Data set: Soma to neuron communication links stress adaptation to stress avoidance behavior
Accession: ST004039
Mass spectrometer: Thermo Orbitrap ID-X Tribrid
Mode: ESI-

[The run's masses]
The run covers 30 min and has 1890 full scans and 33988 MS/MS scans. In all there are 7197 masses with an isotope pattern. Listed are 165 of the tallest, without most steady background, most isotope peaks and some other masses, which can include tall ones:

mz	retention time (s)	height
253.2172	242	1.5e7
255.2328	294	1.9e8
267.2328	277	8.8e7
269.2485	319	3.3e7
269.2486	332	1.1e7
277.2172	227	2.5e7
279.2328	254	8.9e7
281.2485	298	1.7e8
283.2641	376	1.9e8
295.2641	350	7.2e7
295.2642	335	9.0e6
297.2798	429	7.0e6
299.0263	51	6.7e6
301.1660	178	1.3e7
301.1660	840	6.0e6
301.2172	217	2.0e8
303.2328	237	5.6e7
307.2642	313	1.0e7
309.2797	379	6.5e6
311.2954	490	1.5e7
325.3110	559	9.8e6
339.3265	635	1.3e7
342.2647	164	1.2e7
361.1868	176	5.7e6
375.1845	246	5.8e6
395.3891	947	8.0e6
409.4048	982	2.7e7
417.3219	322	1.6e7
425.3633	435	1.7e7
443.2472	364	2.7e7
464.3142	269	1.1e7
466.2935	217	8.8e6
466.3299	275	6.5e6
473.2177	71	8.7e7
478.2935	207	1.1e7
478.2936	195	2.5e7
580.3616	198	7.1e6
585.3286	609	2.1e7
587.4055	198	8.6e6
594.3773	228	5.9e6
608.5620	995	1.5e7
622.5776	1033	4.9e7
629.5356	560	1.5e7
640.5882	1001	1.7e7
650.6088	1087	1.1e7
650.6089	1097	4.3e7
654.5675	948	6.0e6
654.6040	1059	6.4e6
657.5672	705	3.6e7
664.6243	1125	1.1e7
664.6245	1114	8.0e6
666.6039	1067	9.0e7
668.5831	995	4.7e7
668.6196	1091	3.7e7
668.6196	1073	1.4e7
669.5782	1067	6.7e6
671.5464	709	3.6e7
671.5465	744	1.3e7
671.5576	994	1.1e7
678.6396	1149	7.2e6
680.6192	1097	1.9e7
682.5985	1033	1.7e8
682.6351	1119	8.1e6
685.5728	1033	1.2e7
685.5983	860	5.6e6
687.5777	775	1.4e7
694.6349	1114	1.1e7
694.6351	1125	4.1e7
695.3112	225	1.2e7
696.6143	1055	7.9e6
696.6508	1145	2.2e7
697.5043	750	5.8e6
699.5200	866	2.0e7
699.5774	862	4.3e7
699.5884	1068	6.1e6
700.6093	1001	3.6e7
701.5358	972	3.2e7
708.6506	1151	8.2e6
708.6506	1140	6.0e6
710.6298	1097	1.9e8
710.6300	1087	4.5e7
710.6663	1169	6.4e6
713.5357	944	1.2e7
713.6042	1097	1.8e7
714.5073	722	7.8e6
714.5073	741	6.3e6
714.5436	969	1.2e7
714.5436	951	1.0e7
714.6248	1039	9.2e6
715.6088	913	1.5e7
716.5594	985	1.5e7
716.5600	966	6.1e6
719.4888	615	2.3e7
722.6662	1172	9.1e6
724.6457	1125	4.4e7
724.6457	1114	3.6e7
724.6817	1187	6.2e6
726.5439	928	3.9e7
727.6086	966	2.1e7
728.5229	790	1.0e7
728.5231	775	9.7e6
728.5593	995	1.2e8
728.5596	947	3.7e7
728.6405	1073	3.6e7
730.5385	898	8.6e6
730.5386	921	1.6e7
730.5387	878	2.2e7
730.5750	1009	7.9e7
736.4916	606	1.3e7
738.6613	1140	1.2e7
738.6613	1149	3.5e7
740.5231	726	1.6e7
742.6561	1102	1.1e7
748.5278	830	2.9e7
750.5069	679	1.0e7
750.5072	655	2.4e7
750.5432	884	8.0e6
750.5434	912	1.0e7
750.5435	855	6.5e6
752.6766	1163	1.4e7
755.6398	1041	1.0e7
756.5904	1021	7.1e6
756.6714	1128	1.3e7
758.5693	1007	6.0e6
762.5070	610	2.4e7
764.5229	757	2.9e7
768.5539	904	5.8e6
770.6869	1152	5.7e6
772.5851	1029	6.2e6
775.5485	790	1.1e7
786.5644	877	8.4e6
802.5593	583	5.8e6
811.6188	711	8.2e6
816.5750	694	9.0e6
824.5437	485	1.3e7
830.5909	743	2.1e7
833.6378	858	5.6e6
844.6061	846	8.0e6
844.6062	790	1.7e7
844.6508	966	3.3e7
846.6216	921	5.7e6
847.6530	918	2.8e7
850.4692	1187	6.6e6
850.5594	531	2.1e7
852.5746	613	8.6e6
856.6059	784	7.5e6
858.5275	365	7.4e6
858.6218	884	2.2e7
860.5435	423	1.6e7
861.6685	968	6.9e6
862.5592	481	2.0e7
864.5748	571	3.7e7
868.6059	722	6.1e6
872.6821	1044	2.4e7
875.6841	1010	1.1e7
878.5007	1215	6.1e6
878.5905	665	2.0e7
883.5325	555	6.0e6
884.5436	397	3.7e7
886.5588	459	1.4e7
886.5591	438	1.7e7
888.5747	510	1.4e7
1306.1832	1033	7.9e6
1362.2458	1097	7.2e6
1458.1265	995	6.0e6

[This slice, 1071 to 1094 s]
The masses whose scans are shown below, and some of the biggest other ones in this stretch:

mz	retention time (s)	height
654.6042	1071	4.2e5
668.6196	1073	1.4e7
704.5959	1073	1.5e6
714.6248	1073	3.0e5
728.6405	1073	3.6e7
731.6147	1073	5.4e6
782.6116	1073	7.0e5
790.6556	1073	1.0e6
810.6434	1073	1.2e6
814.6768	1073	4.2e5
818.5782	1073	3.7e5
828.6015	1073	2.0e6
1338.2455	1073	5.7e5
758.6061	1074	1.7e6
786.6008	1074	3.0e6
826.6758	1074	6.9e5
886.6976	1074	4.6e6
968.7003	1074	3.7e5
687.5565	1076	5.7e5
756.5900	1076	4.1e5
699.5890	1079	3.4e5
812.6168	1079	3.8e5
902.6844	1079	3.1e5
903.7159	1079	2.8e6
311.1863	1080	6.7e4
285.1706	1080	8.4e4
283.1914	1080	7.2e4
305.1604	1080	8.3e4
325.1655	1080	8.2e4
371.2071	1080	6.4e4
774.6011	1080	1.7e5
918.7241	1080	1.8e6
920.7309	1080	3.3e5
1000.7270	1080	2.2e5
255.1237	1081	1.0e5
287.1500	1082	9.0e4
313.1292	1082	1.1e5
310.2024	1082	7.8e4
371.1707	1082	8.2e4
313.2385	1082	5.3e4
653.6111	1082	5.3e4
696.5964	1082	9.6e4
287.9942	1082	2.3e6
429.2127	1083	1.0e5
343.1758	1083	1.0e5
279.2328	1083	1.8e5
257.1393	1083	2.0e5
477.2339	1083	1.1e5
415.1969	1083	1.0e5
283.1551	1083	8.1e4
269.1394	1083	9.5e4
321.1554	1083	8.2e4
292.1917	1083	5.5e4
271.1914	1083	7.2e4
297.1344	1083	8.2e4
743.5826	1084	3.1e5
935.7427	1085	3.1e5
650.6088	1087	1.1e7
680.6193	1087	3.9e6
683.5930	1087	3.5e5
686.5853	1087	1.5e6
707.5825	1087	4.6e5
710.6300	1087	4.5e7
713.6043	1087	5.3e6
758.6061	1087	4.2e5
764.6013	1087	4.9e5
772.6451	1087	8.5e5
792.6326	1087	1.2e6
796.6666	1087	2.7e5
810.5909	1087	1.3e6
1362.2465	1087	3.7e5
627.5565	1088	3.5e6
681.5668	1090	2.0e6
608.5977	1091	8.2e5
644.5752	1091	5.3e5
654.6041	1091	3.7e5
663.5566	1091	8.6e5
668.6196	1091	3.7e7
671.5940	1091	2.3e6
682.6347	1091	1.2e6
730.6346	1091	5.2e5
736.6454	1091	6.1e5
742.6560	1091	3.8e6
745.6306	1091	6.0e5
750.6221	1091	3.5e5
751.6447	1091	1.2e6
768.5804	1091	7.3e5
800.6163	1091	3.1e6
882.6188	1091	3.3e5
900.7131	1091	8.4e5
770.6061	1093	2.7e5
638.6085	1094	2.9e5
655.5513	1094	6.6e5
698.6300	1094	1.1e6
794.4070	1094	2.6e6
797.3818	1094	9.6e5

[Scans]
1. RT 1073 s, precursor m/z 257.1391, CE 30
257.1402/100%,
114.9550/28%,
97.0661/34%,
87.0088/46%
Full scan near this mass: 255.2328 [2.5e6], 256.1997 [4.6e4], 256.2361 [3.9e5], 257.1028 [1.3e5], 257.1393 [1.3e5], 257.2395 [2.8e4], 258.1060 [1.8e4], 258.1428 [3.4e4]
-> Ion formula probably C13H21O5-. The spectrum may be mixed.

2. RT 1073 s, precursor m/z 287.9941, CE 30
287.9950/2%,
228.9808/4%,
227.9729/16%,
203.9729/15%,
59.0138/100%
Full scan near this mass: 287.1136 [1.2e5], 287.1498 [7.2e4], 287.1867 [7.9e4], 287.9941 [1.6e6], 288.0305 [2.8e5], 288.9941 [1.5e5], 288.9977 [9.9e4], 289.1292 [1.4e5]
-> Neutral losses: C2H4O2 to 227.9729. Tentative formulas, best first: C8H8N3O5P2- 0.53. Top candidate: [M-H]- of C8H9N3O5P2. Under C8H8N3O5P2-: assigned ions: 227.9729 C6H4N3O3P2-, 203.9729 C4H4N3O3P2-, 59.0138 C2H3O2-. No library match.

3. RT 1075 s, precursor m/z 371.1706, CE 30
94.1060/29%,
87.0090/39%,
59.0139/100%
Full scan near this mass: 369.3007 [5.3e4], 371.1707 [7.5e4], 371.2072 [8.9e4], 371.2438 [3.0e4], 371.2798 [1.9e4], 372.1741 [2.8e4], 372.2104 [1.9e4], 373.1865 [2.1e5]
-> Fragments: 87.0090 C3H3O3-, 59.0139 C2H3O2-. The ion is C18H27O8-.

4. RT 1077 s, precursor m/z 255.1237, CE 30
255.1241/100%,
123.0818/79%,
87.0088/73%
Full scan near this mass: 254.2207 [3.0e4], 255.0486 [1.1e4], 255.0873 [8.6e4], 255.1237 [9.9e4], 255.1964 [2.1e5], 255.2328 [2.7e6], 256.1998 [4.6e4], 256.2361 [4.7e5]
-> Assigned ions: 123.0818 C8H11O-, 87.0088 C3H3O3-. The ion is C13H19O5-.

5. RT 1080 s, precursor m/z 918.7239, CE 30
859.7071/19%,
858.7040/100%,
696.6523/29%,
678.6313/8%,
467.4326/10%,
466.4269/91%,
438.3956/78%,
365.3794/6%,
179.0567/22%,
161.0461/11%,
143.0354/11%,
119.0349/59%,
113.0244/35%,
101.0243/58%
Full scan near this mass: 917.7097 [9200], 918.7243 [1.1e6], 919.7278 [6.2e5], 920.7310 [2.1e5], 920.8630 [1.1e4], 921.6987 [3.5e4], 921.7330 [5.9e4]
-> Ion C51H100NO12-, likely [M+CH3COO]- of C49H97NO10; structure open.

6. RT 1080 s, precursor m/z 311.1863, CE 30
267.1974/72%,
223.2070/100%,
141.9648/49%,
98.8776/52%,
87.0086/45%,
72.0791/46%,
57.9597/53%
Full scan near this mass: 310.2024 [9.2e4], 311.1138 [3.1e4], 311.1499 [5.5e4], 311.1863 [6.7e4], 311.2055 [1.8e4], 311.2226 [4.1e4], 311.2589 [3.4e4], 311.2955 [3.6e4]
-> Neutral losses: CO2 to 267.1974. Ion formula probably C17H27O5-. The spectrum may be mixed.

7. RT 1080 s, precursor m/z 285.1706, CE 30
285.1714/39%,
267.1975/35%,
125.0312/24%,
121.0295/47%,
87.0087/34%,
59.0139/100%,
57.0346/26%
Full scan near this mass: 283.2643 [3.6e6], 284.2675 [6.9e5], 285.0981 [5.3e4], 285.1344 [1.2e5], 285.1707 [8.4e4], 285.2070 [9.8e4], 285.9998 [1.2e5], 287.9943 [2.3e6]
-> Ion formula probably C15H25O5-. The spectrum may be mixed.

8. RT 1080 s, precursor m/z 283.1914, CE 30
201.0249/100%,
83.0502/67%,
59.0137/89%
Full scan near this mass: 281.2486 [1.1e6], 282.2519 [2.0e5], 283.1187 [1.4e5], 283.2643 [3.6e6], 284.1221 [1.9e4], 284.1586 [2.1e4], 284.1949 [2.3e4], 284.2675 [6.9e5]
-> The ion is C16H27O4-. A better scan would help confirm this. The spectrum may be mixed.

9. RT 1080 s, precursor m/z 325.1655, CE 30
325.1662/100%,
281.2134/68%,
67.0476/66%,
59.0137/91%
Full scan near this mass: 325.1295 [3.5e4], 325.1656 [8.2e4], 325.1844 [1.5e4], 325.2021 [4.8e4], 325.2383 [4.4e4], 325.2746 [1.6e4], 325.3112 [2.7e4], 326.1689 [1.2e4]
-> The ion is C17H25O6-. This ion alone may not settle the call. The spectrum may be mixed.

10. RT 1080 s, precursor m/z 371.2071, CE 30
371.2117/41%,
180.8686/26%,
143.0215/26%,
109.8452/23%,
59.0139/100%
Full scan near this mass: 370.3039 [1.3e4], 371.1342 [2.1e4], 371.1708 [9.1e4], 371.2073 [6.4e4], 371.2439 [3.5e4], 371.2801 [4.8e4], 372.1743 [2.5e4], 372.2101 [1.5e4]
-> Ion formula probably C19H31O7-. The spectrum may be mixed.

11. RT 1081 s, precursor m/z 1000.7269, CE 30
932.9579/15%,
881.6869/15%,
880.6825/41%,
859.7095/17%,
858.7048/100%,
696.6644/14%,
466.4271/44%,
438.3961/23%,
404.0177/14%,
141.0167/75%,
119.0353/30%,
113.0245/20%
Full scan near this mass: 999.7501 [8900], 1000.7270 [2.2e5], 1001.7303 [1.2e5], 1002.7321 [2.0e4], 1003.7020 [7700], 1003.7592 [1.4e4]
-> No formula scored well. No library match.

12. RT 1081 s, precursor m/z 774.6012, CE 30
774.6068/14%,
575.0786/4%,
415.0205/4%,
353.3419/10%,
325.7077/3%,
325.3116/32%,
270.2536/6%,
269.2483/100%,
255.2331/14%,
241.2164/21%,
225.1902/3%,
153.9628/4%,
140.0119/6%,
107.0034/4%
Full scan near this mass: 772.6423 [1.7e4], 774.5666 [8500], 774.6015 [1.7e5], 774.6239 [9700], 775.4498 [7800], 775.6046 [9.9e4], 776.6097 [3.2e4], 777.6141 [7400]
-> [M-H]- of PE 17:0_21:0, C43H86NO8P (rule-based lipid annotation).

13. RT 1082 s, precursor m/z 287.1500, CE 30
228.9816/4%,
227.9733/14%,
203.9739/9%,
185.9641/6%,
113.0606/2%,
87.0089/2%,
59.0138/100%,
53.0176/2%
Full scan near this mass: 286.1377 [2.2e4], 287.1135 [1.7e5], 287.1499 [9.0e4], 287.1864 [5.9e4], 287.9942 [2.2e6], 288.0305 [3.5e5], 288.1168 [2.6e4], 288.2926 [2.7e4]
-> Ion formula probably C14H23O6-. The spectrum may be mixed.

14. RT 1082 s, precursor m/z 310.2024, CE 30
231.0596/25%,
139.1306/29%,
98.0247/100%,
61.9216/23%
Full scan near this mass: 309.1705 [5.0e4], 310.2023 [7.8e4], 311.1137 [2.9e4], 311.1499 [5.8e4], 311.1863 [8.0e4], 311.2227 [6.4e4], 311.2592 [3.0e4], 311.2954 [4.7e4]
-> Ion formula probably C17H28NO4-. This ion alone may not settle the call.

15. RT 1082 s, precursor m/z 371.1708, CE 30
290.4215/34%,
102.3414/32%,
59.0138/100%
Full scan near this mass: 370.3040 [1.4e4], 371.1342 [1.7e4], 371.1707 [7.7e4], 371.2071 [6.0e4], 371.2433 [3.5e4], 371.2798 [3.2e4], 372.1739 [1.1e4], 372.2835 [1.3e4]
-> The ion is C18H27O8-. A better scan would help confirm this. The spectrum may be mixed.

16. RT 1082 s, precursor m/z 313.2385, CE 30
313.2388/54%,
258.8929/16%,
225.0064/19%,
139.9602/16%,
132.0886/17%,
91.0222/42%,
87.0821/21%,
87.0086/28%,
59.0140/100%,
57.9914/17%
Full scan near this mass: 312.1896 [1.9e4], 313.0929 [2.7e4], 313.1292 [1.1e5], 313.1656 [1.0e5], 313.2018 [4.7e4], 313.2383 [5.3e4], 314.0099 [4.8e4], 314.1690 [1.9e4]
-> The ion is C18H33O4-. A better scan would help confirm this. The spectrum may be mixed.

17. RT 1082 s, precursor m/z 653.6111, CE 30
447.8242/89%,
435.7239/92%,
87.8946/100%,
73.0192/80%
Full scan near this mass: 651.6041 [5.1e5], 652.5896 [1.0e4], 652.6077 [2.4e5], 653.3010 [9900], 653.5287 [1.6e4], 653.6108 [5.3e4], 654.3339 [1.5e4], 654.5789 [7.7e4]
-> Reads as inorganic or metal-containing ion. The spectrum may be mixed.

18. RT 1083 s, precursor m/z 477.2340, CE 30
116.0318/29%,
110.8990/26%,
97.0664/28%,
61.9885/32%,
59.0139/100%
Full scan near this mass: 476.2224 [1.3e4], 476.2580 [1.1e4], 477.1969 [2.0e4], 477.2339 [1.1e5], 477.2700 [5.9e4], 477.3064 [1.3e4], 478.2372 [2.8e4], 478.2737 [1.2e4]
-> The ion is C22H37O11-. A better scan would help confirm this.

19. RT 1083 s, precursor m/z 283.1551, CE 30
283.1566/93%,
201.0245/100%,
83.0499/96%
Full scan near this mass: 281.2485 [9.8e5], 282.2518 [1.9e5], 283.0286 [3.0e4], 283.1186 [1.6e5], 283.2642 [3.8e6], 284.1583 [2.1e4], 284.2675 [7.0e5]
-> The ion is C15H23O5-. A better scan would help confirm this. The spectrum may be mixed.

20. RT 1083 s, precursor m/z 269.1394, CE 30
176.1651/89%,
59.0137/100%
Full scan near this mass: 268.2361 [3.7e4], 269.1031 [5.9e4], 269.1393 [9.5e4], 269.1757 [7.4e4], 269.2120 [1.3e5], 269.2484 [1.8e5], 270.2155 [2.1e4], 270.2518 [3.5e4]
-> Ion formula probably C14H21O5-. A better scan would help confirm this. The spectrum may be mixed.

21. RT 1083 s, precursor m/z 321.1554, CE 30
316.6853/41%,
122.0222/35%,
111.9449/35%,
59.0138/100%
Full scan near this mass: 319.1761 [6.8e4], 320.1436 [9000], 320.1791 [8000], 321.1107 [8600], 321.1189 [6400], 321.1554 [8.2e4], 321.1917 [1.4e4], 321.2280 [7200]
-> Ion formula probably C14H25O8-. A better scan would help confirm this.

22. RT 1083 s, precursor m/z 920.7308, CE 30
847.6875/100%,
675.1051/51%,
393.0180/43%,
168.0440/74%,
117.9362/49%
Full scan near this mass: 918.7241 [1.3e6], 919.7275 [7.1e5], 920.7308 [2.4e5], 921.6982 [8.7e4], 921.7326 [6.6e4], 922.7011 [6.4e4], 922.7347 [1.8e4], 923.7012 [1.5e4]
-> Ion formula probably C51H100NO12-. What was isolated is the M+2 isotope of that ion.

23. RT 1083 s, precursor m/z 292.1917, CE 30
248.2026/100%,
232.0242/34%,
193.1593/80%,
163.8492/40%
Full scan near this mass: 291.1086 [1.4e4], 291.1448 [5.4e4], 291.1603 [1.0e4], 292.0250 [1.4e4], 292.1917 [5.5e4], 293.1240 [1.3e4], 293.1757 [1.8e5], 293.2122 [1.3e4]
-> Neutral losses: CO2 to 248.2026. Peaks explained: 248.2026 C16H26NO-, 193.1593 C13H21O-. Ion formula probably C17H26NO3-.

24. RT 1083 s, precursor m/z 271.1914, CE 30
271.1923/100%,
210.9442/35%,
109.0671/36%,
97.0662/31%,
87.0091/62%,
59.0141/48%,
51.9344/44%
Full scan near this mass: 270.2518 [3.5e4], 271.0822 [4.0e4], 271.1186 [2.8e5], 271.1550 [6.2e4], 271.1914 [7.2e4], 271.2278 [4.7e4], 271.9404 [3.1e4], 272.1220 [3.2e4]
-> Ion formula probably C15H27O4-. The spectrum may be mixed.

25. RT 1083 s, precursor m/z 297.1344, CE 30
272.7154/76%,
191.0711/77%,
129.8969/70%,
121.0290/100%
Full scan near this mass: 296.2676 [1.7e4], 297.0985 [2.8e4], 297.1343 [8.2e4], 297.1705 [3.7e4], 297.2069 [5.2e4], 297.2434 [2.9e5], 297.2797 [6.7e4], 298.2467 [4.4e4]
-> The ion is C15H21O6-. A better scan would help confirm this. The spectrum may be mixed.

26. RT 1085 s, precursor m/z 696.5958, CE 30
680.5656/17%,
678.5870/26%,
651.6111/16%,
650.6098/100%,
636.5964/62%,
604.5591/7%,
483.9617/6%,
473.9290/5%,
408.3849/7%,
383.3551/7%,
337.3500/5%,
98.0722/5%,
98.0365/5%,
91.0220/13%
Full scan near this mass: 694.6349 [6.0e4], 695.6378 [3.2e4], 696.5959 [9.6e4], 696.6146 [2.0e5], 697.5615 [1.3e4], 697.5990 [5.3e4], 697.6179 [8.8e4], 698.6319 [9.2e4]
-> Reads as inorganic or metal-containing ion. The spectrum may be mixed.

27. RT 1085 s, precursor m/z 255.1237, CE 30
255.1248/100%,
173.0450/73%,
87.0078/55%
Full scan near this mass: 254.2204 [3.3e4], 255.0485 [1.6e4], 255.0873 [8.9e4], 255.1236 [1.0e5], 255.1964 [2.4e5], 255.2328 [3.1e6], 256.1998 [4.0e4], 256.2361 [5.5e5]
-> Ion formula probably C13H19O5-. The spectrum may be mixed.

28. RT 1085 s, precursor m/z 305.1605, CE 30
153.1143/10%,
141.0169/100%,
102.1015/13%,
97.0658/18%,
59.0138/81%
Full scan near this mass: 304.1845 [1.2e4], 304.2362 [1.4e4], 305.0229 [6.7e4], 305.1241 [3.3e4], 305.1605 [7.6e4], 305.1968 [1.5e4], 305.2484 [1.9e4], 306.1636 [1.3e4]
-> Ion formula probably C14H25O7-. A better scan would help confirm this. Some main peaks are unassigned, so the spectrum may be mixed. The spectrum may be mixed.

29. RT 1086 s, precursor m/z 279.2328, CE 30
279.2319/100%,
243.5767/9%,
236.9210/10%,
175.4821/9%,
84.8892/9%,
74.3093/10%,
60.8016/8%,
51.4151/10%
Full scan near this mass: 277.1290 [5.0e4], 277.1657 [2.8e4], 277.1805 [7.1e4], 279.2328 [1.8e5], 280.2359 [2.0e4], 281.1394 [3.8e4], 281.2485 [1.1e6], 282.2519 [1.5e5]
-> Ion formula probably C18H31O2-. This ion alone may not settle the call.

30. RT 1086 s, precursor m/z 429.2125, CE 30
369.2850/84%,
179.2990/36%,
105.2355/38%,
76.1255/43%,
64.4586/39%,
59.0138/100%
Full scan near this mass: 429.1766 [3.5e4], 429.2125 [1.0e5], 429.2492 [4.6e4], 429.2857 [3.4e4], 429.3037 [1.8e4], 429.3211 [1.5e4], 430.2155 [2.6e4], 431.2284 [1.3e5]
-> Ion formula probably C21H33O9-. A better scan would help confirm this. Some main peaks are unassigned, so the spectrum may be mixed. The spectrum may be mixed.

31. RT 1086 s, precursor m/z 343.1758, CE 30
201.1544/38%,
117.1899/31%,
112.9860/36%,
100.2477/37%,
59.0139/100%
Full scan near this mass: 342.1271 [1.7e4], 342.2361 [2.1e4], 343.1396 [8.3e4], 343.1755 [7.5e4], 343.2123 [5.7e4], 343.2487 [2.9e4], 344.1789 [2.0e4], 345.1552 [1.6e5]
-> Ion formula probably C17H27O7-. Some main peaks are unassigned, so the spectrum may be mixed. The spectrum may be mixed.

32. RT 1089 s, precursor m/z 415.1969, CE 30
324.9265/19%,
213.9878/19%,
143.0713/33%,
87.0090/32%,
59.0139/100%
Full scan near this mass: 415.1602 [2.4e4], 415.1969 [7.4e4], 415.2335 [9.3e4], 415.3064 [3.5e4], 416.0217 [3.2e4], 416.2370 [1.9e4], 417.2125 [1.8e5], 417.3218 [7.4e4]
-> The ion is C20H31O9-. A better scan would help confirm this. The spectrum may be mixed.

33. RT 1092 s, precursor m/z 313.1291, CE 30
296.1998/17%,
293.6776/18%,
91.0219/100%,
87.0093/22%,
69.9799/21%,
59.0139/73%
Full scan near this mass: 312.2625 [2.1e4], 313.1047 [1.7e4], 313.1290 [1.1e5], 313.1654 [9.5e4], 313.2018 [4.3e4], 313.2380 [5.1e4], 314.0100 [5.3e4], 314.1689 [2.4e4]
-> Ion formula probably C15H21O7-. This ion alone may not settle the call. The spectrum may be mixed.

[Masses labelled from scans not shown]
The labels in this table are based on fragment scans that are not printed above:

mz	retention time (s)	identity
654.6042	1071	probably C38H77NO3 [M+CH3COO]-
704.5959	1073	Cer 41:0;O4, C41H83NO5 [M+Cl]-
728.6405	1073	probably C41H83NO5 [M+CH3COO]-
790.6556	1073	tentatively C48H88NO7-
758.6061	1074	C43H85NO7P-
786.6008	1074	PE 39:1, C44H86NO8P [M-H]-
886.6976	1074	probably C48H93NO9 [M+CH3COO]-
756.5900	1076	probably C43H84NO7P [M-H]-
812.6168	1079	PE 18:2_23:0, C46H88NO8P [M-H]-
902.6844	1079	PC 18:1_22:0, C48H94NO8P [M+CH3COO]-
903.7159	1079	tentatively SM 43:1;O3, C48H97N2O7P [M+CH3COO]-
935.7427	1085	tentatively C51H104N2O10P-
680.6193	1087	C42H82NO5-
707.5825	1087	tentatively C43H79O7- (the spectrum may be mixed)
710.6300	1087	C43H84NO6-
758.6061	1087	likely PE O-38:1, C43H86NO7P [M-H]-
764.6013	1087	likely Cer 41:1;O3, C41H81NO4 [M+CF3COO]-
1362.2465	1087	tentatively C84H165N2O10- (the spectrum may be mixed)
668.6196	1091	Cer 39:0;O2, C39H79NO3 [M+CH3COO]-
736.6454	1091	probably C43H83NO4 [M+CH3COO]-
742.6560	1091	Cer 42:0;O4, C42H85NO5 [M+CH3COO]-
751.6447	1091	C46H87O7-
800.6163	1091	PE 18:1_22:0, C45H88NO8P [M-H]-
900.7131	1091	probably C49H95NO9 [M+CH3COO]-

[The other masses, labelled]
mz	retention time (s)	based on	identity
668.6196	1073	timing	probably [M-H]- of the molecule that gives 704.5959 (Cer 41:0;O4)
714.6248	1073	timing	probably [M+HCOO]- of the molecule that gives 704.5959 (Cer 41:0;O4)
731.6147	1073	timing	probably [M+NO3]- of the molecule that gives 704.5959 (Cer 41:0;O4)
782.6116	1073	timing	probably [M+CF3COO]- of the molecule that gives 704.5959 (Cer 41:0;O4)
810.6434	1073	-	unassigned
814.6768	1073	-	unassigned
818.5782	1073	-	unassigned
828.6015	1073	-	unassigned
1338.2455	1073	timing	probably [2M-H]- of the molecule that gives 704.5959 (Cer 41:0;O4)
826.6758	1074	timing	probably [M-H]- of the molecule that gives 886.6976 (C48H93NO9)
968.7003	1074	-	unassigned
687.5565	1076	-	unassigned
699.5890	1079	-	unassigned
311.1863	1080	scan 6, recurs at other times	tentatively C17H27O5- (the spectrum may be mixed) (perhaps background, or a peak's tail)
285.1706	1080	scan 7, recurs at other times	tentatively C15H25O5- (the spectrum may be mixed) (perhaps background, or a peak's tail)
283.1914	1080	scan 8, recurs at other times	probably C16H27O4- (the spectrum may be mixed) (perhaps background, or a peak's tail)
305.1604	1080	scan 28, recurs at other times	tentatively C14H25O7- (the spectrum may be mixed) (perhaps background, or a peak's tail)
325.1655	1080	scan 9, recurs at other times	probably C17H25O6- (the spectrum may be mixed) (perhaps background, or a peak's tail)
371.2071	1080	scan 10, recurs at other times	tentatively C19H31O7- (the spectrum may be mixed) (perhaps background, or a peak's tail)
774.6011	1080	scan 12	PE 17:0_21:0, C43H86NO8P [M-H]-
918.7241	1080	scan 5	probably C49H97NO10 [M+CH3COO]-
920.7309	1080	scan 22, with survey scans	probably an isotope peak of 918.7241
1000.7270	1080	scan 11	unassigned
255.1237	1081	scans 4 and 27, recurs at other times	C13H19O5- (perhaps background, or a peak's tail)
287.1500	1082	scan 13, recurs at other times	tentatively C14H23O6- (the spectrum may be mixed) (perhaps background, or a peak's tail)
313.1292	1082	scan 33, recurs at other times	tentatively C15H21O7- (the spectrum may be mixed) (perhaps background, or a peak's tail)
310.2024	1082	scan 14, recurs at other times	tentatively C17H28NO4- (perhaps background, or a peak's tail)
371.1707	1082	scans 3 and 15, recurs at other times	C18H27O8- (perhaps background, or a peak's tail)
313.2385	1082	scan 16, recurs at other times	probably C18H33O4- (the spectrum may be mixed) (perhaps background, or a peak's tail)
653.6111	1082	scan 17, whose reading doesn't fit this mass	unassigned
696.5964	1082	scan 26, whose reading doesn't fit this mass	unassigned
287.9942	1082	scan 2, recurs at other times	unassigned (perhaps background, or a peak's tail)
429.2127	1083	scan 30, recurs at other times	tentatively C21H33O9- (the spectrum may be mixed) (perhaps background, or a peak's tail)
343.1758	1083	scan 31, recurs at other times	tentatively C17H27O7- (the spectrum may be mixed) (perhaps background, or a peak's tail)
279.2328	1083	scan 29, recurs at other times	tentatively C18H31O2- (perhaps background, or a peak's tail)
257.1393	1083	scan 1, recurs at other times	tentatively C13H21O5- (the spectrum may be mixed) (perhaps background, or a peak's tail)
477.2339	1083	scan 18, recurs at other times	probably C22H37O11- (perhaps background, or a peak's tail)
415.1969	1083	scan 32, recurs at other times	probably C20H31O9- (the spectrum may be mixed) (perhaps background, or a peak's tail)
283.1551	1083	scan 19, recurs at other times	probably C15H23O5- (the spectrum may be mixed) (perhaps background, or a peak's tail)
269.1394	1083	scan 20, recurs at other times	tentatively C14H21O5- (the spectrum may be mixed) (perhaps background, or a peak's tail)
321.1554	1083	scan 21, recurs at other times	tentatively C14H25O8- (perhaps background, or a peak's tail)
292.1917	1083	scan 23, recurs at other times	tentatively C17H26NO3- (perhaps background, or a peak's tail)
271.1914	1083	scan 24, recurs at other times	tentatively C15H27O4- (the spectrum may be mixed) (perhaps background, or a peak's tail)
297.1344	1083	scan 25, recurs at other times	probably C15H21O6- (the spectrum may be mixed) (perhaps background, or a peak's tail)
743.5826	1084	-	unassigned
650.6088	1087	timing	probably [M-H]- of the molecule that gives 764.6013 (likely Cer 41:1;O3)
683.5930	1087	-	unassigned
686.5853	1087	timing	probably [M+Cl]- of the molecule that gives 764.6013 (likely Cer 41:1;O3)
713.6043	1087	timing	probably [M+NO3]- of the molecule that gives 764.6013 (likely Cer 41:1;O3)
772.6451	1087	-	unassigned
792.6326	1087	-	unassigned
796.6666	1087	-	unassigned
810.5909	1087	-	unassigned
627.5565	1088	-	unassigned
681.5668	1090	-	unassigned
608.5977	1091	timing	probably [M-H]- of the molecule that gives 668.6196 (Cer 39:0;O2)
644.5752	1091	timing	probably [M+Cl]- of the molecule that gives 668.6196 (Cer 39:0;O2)
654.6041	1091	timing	probably [M+HCOO]- of the molecule that gives 668.6196 (Cer 39:0;O2)
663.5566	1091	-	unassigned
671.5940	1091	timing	probably [M+NO3]- of the molecule that gives 668.6196 (Cer 39:0;O2)
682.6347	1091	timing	probably [M-H]- of the molecule that gives 742.6560 (Cer 42:0;O4)
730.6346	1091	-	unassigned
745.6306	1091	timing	probably [M+NO3]- of the molecule that gives 742.6560 (Cer 42:0;O4)
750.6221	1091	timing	probably [M-H+HCOONa]- of the molecule that gives 742.6560 (Cer 42:0;O4)
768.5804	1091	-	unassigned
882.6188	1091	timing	probably [M-H+CH3COONa]- of the molecule that gives 800.6163 (PE 18:1_22:0)
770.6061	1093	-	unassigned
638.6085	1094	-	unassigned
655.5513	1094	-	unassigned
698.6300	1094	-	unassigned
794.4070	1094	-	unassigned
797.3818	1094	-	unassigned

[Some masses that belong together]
- At 1073 s, 6 masses probably come from one molecule, Cer 41:0;O4 (C41H83NO5): 704.5959 [M+Cl]-, 668.6196 [M-H]-, 714.6248 [M+HCOO]-, 731.6147 [M+NO3]-, 782.6116 [M+CF3COO]- and 1338.2455 [2M-H]-.
- At 1074 s, 2 masses probably come from one molecule, C48H93NO9: 886.6976 [M+CH3COO]- and 826.6758 [M-H]-.
- At 1087 s, 4 masses probably come from one molecule, likely Cer 41:1;O3 (C41H81NO4): 764.6013 [M+CF3COO]-, 650.6088 [M-H]-, 686.5853 [M+Cl]- and 713.6043 [M+NO3]-.
- At 1091 s, 5 masses probably come from one molecule, Cer 39:0;O2 (C39H79NO3): 668.6196 [M+CH3COO]-, 608.5977 [M-H]-, 654.6041 [M+HCOO]-, 644.5752 [M+Cl]- and 671.5940 [M+NO3]-.
- At 1091 s, 4 masses probably come from one molecule, Cer 42:0;O4 (C42H85NO5): 742.6560 [M+CH3COO]-, 682.6347 [M-H]-, 745.6306 [M+NO3]- and 750.6221 [M-H+HCOONa]-.
- At 1091 s, 2 masses probably come from one molecule, PE 18:1_22:0 (C45H88NO8P): 800.6163 [M-H]- and 882.6188 [M-H+CH3COONa]-.